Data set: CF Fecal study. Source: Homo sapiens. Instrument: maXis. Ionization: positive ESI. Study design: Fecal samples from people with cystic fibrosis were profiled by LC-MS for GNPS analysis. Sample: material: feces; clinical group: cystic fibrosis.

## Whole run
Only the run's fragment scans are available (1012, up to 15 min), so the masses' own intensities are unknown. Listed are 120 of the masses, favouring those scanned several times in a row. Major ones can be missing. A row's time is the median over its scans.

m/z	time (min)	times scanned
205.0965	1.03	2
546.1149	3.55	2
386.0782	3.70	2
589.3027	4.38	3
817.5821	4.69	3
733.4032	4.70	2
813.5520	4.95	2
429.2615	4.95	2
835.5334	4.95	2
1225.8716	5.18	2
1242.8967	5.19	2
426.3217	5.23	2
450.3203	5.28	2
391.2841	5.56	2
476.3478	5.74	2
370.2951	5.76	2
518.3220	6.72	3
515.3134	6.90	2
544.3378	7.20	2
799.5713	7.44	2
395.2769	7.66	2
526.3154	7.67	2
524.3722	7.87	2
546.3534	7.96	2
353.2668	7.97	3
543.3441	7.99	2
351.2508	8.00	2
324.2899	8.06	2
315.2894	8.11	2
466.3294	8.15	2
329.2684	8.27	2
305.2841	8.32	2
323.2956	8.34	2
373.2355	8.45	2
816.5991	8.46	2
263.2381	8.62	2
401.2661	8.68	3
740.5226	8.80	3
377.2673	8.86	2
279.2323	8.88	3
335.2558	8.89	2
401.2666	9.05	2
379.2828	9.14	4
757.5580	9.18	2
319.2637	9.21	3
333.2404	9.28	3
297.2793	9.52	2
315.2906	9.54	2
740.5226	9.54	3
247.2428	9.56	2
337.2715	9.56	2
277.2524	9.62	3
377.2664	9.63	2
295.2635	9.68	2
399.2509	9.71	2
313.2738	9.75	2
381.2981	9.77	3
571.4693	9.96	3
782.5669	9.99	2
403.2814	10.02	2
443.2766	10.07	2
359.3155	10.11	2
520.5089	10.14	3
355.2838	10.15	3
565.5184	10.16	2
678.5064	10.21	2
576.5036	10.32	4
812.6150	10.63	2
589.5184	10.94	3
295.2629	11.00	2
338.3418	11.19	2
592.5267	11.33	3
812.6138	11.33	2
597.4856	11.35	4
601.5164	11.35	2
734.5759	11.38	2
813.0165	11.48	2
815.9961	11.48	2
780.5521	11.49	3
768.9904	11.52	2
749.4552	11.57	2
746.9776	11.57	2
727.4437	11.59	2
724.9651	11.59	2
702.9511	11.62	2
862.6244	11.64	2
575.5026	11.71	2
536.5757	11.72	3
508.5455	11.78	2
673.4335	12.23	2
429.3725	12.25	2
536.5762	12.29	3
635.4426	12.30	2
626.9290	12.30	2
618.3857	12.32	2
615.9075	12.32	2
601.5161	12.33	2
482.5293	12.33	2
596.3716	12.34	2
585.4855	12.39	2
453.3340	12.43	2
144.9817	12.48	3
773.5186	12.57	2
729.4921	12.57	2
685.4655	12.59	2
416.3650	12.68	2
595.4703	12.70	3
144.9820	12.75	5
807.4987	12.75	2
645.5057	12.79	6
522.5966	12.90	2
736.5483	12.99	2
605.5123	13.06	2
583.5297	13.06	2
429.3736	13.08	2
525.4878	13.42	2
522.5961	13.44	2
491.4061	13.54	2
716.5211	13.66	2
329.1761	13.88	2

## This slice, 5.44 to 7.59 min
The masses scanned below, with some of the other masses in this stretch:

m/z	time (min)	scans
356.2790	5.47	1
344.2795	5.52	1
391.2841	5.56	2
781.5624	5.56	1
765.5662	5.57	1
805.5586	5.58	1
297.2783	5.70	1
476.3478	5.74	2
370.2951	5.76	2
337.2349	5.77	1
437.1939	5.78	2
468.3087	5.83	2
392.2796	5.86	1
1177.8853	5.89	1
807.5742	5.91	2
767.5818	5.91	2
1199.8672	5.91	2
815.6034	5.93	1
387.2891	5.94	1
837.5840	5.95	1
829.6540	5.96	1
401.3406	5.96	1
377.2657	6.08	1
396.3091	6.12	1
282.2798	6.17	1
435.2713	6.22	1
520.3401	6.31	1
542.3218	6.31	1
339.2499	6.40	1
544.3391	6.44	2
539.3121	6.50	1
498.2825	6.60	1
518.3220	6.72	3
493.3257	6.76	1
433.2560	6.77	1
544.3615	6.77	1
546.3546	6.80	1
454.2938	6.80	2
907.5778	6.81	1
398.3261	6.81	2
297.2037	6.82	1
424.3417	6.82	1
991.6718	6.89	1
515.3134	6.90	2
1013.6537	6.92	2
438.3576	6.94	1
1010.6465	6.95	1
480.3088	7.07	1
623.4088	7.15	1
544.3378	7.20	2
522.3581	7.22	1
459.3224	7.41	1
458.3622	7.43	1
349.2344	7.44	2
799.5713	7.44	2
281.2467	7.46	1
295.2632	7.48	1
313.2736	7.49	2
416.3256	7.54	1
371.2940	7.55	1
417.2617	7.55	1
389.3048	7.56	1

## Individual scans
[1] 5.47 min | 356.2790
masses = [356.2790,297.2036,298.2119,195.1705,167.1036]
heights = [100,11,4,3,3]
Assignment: Tentative composition C20H38NO4+. This scan alone may not settle the call.
Annotated peaks: 356.2790 C20H38NO4+ (precursor); 297.2036 C17H29O4+ (C3H9N lost)

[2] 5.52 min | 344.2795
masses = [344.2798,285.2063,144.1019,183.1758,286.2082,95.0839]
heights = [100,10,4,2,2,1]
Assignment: Ion formula C19H38NO4+; adduct and structure open. Likely class: Fatty Acyls.
Annotated peaks: 344.2798 C19H38NO4+ (precursor); 285.2063 C16H29O4+ (C3H9N lost); 144.1019 C7H14NO2+

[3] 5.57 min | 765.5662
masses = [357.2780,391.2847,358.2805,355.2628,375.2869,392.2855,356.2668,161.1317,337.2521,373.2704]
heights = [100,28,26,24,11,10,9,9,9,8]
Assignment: Tentative composition C48H77O7+. This ion alone may not settle the call.
Annotated peaks: 391.2847 C24H39O4+; 375.2869 C24H39O3+; 357.2780 C24H37O2+; 355.2628 C24H35O2+; 337.2521 C24H33O+; 161.1317 C12H17+

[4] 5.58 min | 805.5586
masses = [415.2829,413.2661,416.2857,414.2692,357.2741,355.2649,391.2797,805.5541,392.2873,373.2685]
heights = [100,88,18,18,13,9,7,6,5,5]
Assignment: Tentative composition C48H78NaO8+. Likely class: Steroids and steroid derivatives.
Annotated peaks: 805.5541 C48H78NaO8+ (precursor); 391.2797 C22H40NaO4+; 373.2685 C22H38NaO3+; 357.2741 C22H38NaO2+
Structure candidates for C48H78O8 [M+Na]+, most likely first: CC(CCC(=O)OC1CCC2(C)C(C1)CC(O)C1C2CC(O)C2(C)C(C(C)CCC(=O)O)CCC12)C1CCC2C3CCC4CC(O)CCC4(C)C3CC(O)C12C 0.13; CC(CCC(=O)OC1CCC2(C)C(C1)CC(O)C1C2CC(O)C2(C)C(C(C)CCC(=O)O)CCC12)C1CCC2C3C(O)CC4CC(O)CCC4(C)C3CCC12C 0.11; none of these 0.76

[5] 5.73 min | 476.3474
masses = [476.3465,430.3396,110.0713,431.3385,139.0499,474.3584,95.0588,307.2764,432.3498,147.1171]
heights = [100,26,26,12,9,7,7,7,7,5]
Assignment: Tentative composition C27H46N3O4+. This scan alone may not settle the call.
Annotated peaks: 476.3465 C27H46N3O4+ (precursor); 430.3396 C26H44N3O2+ (CH2O2 lost); 147.1171 C11H15+; 139.0499 C6H7N2O2+; 110.0713 C5H8N3+

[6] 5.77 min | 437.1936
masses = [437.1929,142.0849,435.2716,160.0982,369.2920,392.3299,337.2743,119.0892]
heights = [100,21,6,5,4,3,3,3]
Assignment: Tentative composition C24H30NaO6+. This scan alone may not settle the call.

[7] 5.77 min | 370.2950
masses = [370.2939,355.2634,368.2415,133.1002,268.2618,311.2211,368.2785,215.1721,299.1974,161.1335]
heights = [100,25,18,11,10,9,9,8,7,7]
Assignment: Ion formula C21H40NO4+; adduct and structure open. This scan alone may not settle the call.

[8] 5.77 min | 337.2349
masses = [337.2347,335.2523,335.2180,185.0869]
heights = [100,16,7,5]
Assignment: Tentative composition C18H34NaO4+. This scan alone may not settle the call.

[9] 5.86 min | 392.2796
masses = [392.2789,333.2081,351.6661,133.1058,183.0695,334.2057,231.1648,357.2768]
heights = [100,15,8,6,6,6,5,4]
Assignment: Tentative composition C23H38NO4+. This scan alone may not settle the call.

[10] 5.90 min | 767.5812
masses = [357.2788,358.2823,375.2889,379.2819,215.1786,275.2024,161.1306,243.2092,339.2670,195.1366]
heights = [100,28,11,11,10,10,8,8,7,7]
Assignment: C48H79O7+; most likely C48H78O7 as [M+H]+. No structure assigned. Likely class: Steroids and steroid derivatives.
Annotated peaks: 379.2819 C23H39O4+; 375.2889 C24H39O3+; 357.2788 C24H37O2+; 339.2670 C24H35O+; 243.2092 C18H27+; 215.1786 C16H23+; 195.1366 C12H19O2+
Structure candidates for C48H78O7 [M+H]+, most likely first: CC(CCC(=O)OC1CCC2(C)C(C1)CC(O)C1C2CCC2(C)C(C(C)CCC(=O)O)CCC12)C1CCC2C3C(O)CC4CC(O)CCC4(C)C3CCC12C 0.12; CC(CCC(=O)OC1CCC2(C)C(CCC3C2CC(O)C2(C)C(C(C)CCC(=O)O)CCC32)C1)C1CCC2C3CCC4CC(O)CCC4(C)C3CC(O)C12C 0.08; CC(CCC(=O)O)C1CCC2C3C(O)CC4CC(OC(=O)CCC(C)C5CCC6C7CCC8CC(O)CCC8(C)C7CC(O)C56C)CCC4(C)C3CCC12C 0.03; CC(CCC(=O)OC1CCC2(C)C(C1)CC(O)C1C2CCC2(C)C(C(C)CCC(=O)O)CCC12)C1CCC2C3CC(O)C4CC(O)CCC4(C)C3CCC12C 0.03; CC(CCC(=O)OC1CC2CC(O)CCC2(C)C2CCC3(C)C(C(C)CCC(=O)O)CCC3C12)C1CCC2C3C(O)CC4CC(O)CCC4(C)C3CCC12C 0.03; none of these 0.71

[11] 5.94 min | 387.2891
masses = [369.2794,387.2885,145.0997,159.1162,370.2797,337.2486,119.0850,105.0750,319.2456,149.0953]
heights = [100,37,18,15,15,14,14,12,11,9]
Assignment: Tentative composition C25H39O3+. This ion alone may not settle the call.
Annotated peaks: 387.2885 C25H39O3+ (precursor); 369.2794 C25H37O2+ (H2O lost); 159.1162 C12H15+; 149.0953 C10H13O+; 119.0850 C9H11+

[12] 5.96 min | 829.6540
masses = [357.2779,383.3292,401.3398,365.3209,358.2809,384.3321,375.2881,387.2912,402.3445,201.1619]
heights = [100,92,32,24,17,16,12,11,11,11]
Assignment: No annotation.

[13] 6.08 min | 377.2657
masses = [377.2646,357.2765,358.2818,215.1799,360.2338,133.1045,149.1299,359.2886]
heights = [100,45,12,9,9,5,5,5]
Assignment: Tentative composition C21H38NaO4+. This ion alone may not settle the call.

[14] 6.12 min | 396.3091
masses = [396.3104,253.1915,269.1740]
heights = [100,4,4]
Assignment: Tentative composition C23H42NO4+. This scan alone may not settle the call.

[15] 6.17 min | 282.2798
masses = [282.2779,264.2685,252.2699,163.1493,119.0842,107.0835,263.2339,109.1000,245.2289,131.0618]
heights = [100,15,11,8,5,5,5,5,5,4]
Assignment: C18H36NO+; most likely C18H35NO as [M+H]+. No structure assigned.

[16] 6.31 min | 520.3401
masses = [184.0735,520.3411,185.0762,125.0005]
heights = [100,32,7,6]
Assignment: Lipid: LPC 18:2 (C26H50NO7P, [M+H]+). Double-bond position and branching are not determined.
Annotated peaks: 520.3411 C26H51NO7P+ (precursor); 184.0735 C5H15NO4P+; 125.0005 C2H6O4P+

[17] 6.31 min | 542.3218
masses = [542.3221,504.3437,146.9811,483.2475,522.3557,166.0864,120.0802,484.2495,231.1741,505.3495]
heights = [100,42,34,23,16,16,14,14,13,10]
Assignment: Elutes with scan 16, and the two masses fit one molecule, C26H50NO7P, as [M+H]+ there and [M+Na]+ here. So this ion is probably C26H50NNaO7P+.
Annotated peaks: 542.3221 C26H50NNaO7P+ (precursor); 483.2475 C23H41NaO7P+ (C3H9N lost); 231.1741 C16H23O+; 166.0864 C9H12NO2+; 146.9811 C2H5NaO4P+; 120.0802 C8H10N+

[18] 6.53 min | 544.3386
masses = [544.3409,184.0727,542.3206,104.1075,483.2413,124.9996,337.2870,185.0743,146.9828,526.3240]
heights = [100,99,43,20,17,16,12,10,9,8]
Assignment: Probably LPC 20:4, C28H50NO7P, as [M+H]+.
Annotated peaks: 544.3409 C28H51NO7P+ (precursor); 184.0727 C5H15NO4P+; 124.9996 C2H6O4P+; 104.1075 C5H14NO+

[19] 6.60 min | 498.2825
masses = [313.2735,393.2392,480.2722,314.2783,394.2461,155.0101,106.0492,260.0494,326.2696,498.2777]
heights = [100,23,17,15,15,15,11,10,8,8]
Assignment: A weak lead: LPS 16:0, C22H44NO9P, [M+H]+.
Annotated peaks: 498.2777 C22H45NO9P+ (precursor); 480.2722 C22H43NO8P+ (H2O lost); 393.2392 C19H38O6P+; 326.2696 C19H36NO3+; 313.2735 C19H37O3+; 155.0101 C3H8O5P+; 106.0492 C3H8NO3+

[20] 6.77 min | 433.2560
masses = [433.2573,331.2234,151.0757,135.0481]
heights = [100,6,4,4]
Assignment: Tentative composition C23H38NaO6+.
Annotated peaks: 433.2573 C23H38NaO6+ (precursor); 331.2234 C19H32NaO3+; 151.0757 C9H11O2+

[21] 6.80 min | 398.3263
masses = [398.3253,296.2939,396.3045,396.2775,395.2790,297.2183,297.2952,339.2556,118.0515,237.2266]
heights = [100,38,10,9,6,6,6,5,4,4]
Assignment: Tentative composition C23H44NO4+.

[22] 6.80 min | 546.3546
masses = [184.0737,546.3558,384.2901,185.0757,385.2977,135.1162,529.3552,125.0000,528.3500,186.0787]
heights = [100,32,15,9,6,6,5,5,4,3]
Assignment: C28H53NO7P+; most likely C28H52NO7P as [M+H]+. No structure assigned. Likely class: Glycerophospholipids. This scan alone may not settle the call.
Annotated peaks: 546.3558 C28H53NO7P+ (precursor); 384.2901 C25H38NO2+; 184.0737 C5H15NO4P+; 135.1162 C10H15+; 125.0000 C2H6O4P+

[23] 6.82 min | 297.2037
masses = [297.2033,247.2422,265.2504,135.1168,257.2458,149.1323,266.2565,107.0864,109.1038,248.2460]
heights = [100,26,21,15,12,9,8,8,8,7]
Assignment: Ion formula C15H30NaO4+; adduct and structure open. This ion alone may not settle the call.

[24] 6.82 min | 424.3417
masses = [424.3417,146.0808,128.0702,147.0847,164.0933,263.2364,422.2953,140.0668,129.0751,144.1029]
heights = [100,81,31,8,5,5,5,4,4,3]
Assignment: Tentative composition C25H46NO4+.
Annotated peaks: 424.3417 C25H46NO4+ (precursor); 263.2364 C18H31O+; 146.0808 C6H12NO3+; 128.0702 C6H10NO2+

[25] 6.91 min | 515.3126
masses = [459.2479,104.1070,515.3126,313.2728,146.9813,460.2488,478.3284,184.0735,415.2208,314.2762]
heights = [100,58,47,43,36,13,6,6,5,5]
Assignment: Losses from the precursor: C4H8 to 459.2479. By mass alone: 104.1070 C5H14NO+. Commonly read as 104.1070 (choline), though other structures fit.

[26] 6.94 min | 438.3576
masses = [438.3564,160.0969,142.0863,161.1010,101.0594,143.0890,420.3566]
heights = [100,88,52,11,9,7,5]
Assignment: C26H48NO4+; most likely C26H47NO4 as [M+H]+. No structure assigned.
Annotated peaks: 438.3564 C26H48NO4+ (precursor); 160.0969 C7H14NO3+; 142.0863 C7H12NO2+; 101.0594 C5H9O2+

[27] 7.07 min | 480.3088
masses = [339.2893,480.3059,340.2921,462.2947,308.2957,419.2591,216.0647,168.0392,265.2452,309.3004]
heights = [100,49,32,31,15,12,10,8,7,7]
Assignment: Ion formula C23H47NO7P+; adduct and structure open. Likely class: Glycerophospholipids.
Annotated peaks: 480.3059 C23H47NO7P+ (precursor); 462.2947 C23H45NO6P+ (H2O lost); 339.2893 C21H39O3+; 308.2957 C20H38NO+

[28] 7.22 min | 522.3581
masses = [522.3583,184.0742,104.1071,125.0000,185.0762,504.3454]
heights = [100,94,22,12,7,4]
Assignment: Level 3: LPC 18:1 | C26H52NO7P | [M+H]+. Double-bond position and branching are not determined.
Annotated peaks: 522.3583 C26H53NO7P+ (precursor); 504.3454 C26H51NO6P+ (H2O lost); 125.0000 C2H6O4P+; 104.1071 C5H14NO+

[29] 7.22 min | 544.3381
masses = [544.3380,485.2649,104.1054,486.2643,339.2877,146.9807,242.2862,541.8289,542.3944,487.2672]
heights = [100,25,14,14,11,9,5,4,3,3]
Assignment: Comes out with scan 28, and together they fit one molecule, C26H52NO7P, as [M+H]+ there and [M+Na]+ here. So this ion is probably C26H52NNaO7P+.

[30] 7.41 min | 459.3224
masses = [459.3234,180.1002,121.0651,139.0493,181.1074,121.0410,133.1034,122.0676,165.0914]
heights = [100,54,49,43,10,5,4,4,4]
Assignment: By mass alone: 165.0914 C10H13O2+, 139.0493 C6H7N2O2+, 121.0651 C8H9O+.

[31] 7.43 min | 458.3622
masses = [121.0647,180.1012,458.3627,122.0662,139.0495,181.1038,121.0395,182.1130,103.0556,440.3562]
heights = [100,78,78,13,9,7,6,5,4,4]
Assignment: By mass alone: 139.0495 C6H7N2O2+, 121.0647 C8H9O+.

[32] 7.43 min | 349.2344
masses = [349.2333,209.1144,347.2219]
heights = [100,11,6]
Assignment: Tentative composition C19H34NaO4+. This ion alone may not settle the call.
Annotated peaks: 349.2333 C19H34NaO4+ (precursor); 209.1144 C10H18NaO3+

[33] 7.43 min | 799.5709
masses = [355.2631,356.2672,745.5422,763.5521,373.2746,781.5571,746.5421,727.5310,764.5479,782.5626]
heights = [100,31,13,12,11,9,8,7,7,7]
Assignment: Tentatively CC(CCC(=O)OC1CCC2(C)C(C1)CC(O)C1C2CC(O)C2(C)C(C(C)CCC(=O)O)CCC12)C1CCC2C3C(O)CC4CC(O)CCC4(C)C3CC(O)C12C or a related isomer (C48H78O9, [M+H]+).
Annotated peaks: 781.5571 C48H77O8+ (H2O lost); 763.5521 C48H75O7+ (2 H2O lost); 745.5422 C48H73O6+ (3 H2O lost); 727.5310 C48H71O5+; 373.2746 C24H37O3+; 355.2631 C24H35O2+
Structure candidates for C48H78O9 [M+H]+, most likely first: CC(CCC(=O)OC1CCC2(C)C(C1)CC(O)C1C2CC(O)C2(C)C(C(C)CCC(=O)O)CCC12)C1CCC2C3C(O)CC4CC(O)CCC4(C)C3CC(O)C12C 0.30; CC(CCC(=O)OC(=O)CCC(C)C1CCC2C3C(O)CC4CC(O)CCC4(C)C3CC(O)C12C)C1CCC2C3C(O)CC4CC(O)CCC4(C)C3CC(O)C12C 0.07; none of these 0.63

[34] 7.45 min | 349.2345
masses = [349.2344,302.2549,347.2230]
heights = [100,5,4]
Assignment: Tentative composition C19H34NaO4+. This ion alone may not settle the call.

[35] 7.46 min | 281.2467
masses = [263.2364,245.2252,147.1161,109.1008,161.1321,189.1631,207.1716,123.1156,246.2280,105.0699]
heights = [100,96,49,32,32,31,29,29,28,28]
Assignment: C18H33O2+; most likely C18H32O2 as [M+H]+. No structure assigned.
Annotated peaks: 263.2364 C18H31O+ (H2O lost); 245.2252 C18H29+ (2 H2O lost); 147.1161 C11H15+; 123.1156 C9H15+; 109.1008 C8H13+; 105.0699 C8H9+

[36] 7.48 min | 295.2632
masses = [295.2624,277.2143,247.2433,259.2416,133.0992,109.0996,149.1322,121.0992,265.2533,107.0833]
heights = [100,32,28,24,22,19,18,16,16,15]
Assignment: Ion formula C19H35O2+; adduct and structure open.

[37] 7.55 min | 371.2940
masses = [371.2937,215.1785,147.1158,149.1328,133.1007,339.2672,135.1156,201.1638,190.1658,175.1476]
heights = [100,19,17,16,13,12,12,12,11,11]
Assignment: Ion formula C25H39O2+; adduct and structure open.
Annotated peaks: 371.2937 C25H39O2+ (precursor); 339.2672 C24H35O+ (CH4O lost); 215.1785 C16H23+; 201.1638 C15H21+; 175.1476 C13H19+; 149.1328 C11H17+; 147.1158 C11H15+; 135.1156 C10H15+; 133.1007 C10H13+

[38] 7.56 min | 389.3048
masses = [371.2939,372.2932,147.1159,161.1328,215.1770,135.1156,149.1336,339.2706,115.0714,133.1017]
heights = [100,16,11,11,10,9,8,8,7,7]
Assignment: Ion formula C25H41O3+; adduct and structure open. Likely class: Steroids and steroid derivatives.
Annotated peaks: 371.2939 C25H39O2+ (H2O lost); 161.1328 C12H17+; 147.1159 C11H15+; 135.1156 C10H15+; 133.1017 C10H13+

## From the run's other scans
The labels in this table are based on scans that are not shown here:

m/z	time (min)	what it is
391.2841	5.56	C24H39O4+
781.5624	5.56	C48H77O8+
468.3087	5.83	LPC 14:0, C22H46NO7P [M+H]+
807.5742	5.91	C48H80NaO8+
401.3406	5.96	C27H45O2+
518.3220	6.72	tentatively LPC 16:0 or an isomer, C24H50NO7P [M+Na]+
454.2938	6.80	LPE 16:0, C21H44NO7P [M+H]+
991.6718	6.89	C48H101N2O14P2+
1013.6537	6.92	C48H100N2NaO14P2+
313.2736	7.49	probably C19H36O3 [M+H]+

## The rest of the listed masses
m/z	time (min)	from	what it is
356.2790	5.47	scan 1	tentatively C20H38NO4+
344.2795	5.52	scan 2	C19H38NO4+
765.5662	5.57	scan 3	tentatively C48H77O7+
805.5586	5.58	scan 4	tentatively C48H78NaO8+
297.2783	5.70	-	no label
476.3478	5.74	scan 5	tentatively C27H46N3O4+
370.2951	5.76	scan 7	probably C21H40NO4+
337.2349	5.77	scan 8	tentatively C18H34NaO4+
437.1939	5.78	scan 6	tentatively C24H30NaO6+
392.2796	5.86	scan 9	tentatively C23H38NO4+
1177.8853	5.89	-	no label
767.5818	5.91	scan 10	probably C48H78O7 [M+H]+
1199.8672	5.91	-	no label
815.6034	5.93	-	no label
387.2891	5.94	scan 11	tentatively C25H39O3+
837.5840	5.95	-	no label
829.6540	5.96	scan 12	no label
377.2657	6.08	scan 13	tentatively C21H38NaO4+
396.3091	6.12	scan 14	tentatively C23H42NO4+
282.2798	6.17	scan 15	probably C18H35NO [M+H]+
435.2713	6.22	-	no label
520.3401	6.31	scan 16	LPC 18:2, C26H50NO7P [M+H]+
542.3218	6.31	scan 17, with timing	probably [M+Na]+ of the molecule that gives 520.3401 (LPC 18:2)
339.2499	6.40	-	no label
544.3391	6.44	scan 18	likely LPC 20:4, C28H50NO7P [M+H]+
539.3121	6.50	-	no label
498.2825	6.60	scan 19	tentatively LPS 16:0, C22H44NO9P [M+H]+
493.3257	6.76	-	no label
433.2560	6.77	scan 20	tentatively C23H38NaO6+
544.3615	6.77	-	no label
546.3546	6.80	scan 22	probably C28H52NO7P [M+H]+
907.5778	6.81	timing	probably [2M+H]+ of the molecule that gives 454.2938 (LPE 16:0)
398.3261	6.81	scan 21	tentatively C23H44NO4+
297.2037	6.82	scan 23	probably C15H30NaO4+
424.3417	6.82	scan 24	tentatively C25H46NO4+
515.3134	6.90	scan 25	no label
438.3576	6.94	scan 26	probably C26H47NO4 [M+H]+
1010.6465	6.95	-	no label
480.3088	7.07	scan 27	C23H47NO7P+
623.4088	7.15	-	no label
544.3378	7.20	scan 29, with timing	probably [M+Na]+ of the molecule that gives 522.3581 (LPC 18:1)
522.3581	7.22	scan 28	LPC 18:1, C26H52NO7P [M+H]+
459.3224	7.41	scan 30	no label
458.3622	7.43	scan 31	no label
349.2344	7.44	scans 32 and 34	tentatively C19H34NaO4+
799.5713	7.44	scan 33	tentatively CC(CCC(=O)OC1CCC2(C)C(C1)CC(O)C1C2CC(O)C2(C)C(C(C)CCC(=O)O)CCC12)C1CCC2C3C(O)CC4CC(O)CCC4(C)C3CC(O)C12C or an isomer, C48H78O9 [M+H]+
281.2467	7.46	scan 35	probably C18H32O2 [M+H]+
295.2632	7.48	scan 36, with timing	probably [M+H-H2O]+ of the molecule that gives 313.2736 (C19H36O3)
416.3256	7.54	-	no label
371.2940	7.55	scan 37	C25H39O2+
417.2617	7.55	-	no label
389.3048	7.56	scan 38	C25H41O3+

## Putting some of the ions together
- At 6.31 min, 2 masses probably come from one molecule, LPC 18:2 (C26H50NO7P): 520.3401 [M+H]+ and 542.3218 [M+Na]+.
- At 6.80 min, 2 masses probably come from one molecule, LPE 16:0 (C21H44NO7P): 454.2938 [M+H]+ and 907.5778 [2M+H]+.
- At 7.22 min, 2 masses probably come from one molecule, LPC 18:1 (C26H52NO7P): 522.3581 [M+H]+ and 544.3378 [M+Na]+.
- At 7.49 min, 2 masses probably come from one molecule, C19H36O3: 313.2736 [M+H]+ and 295.2632 [M+H-H2O]+.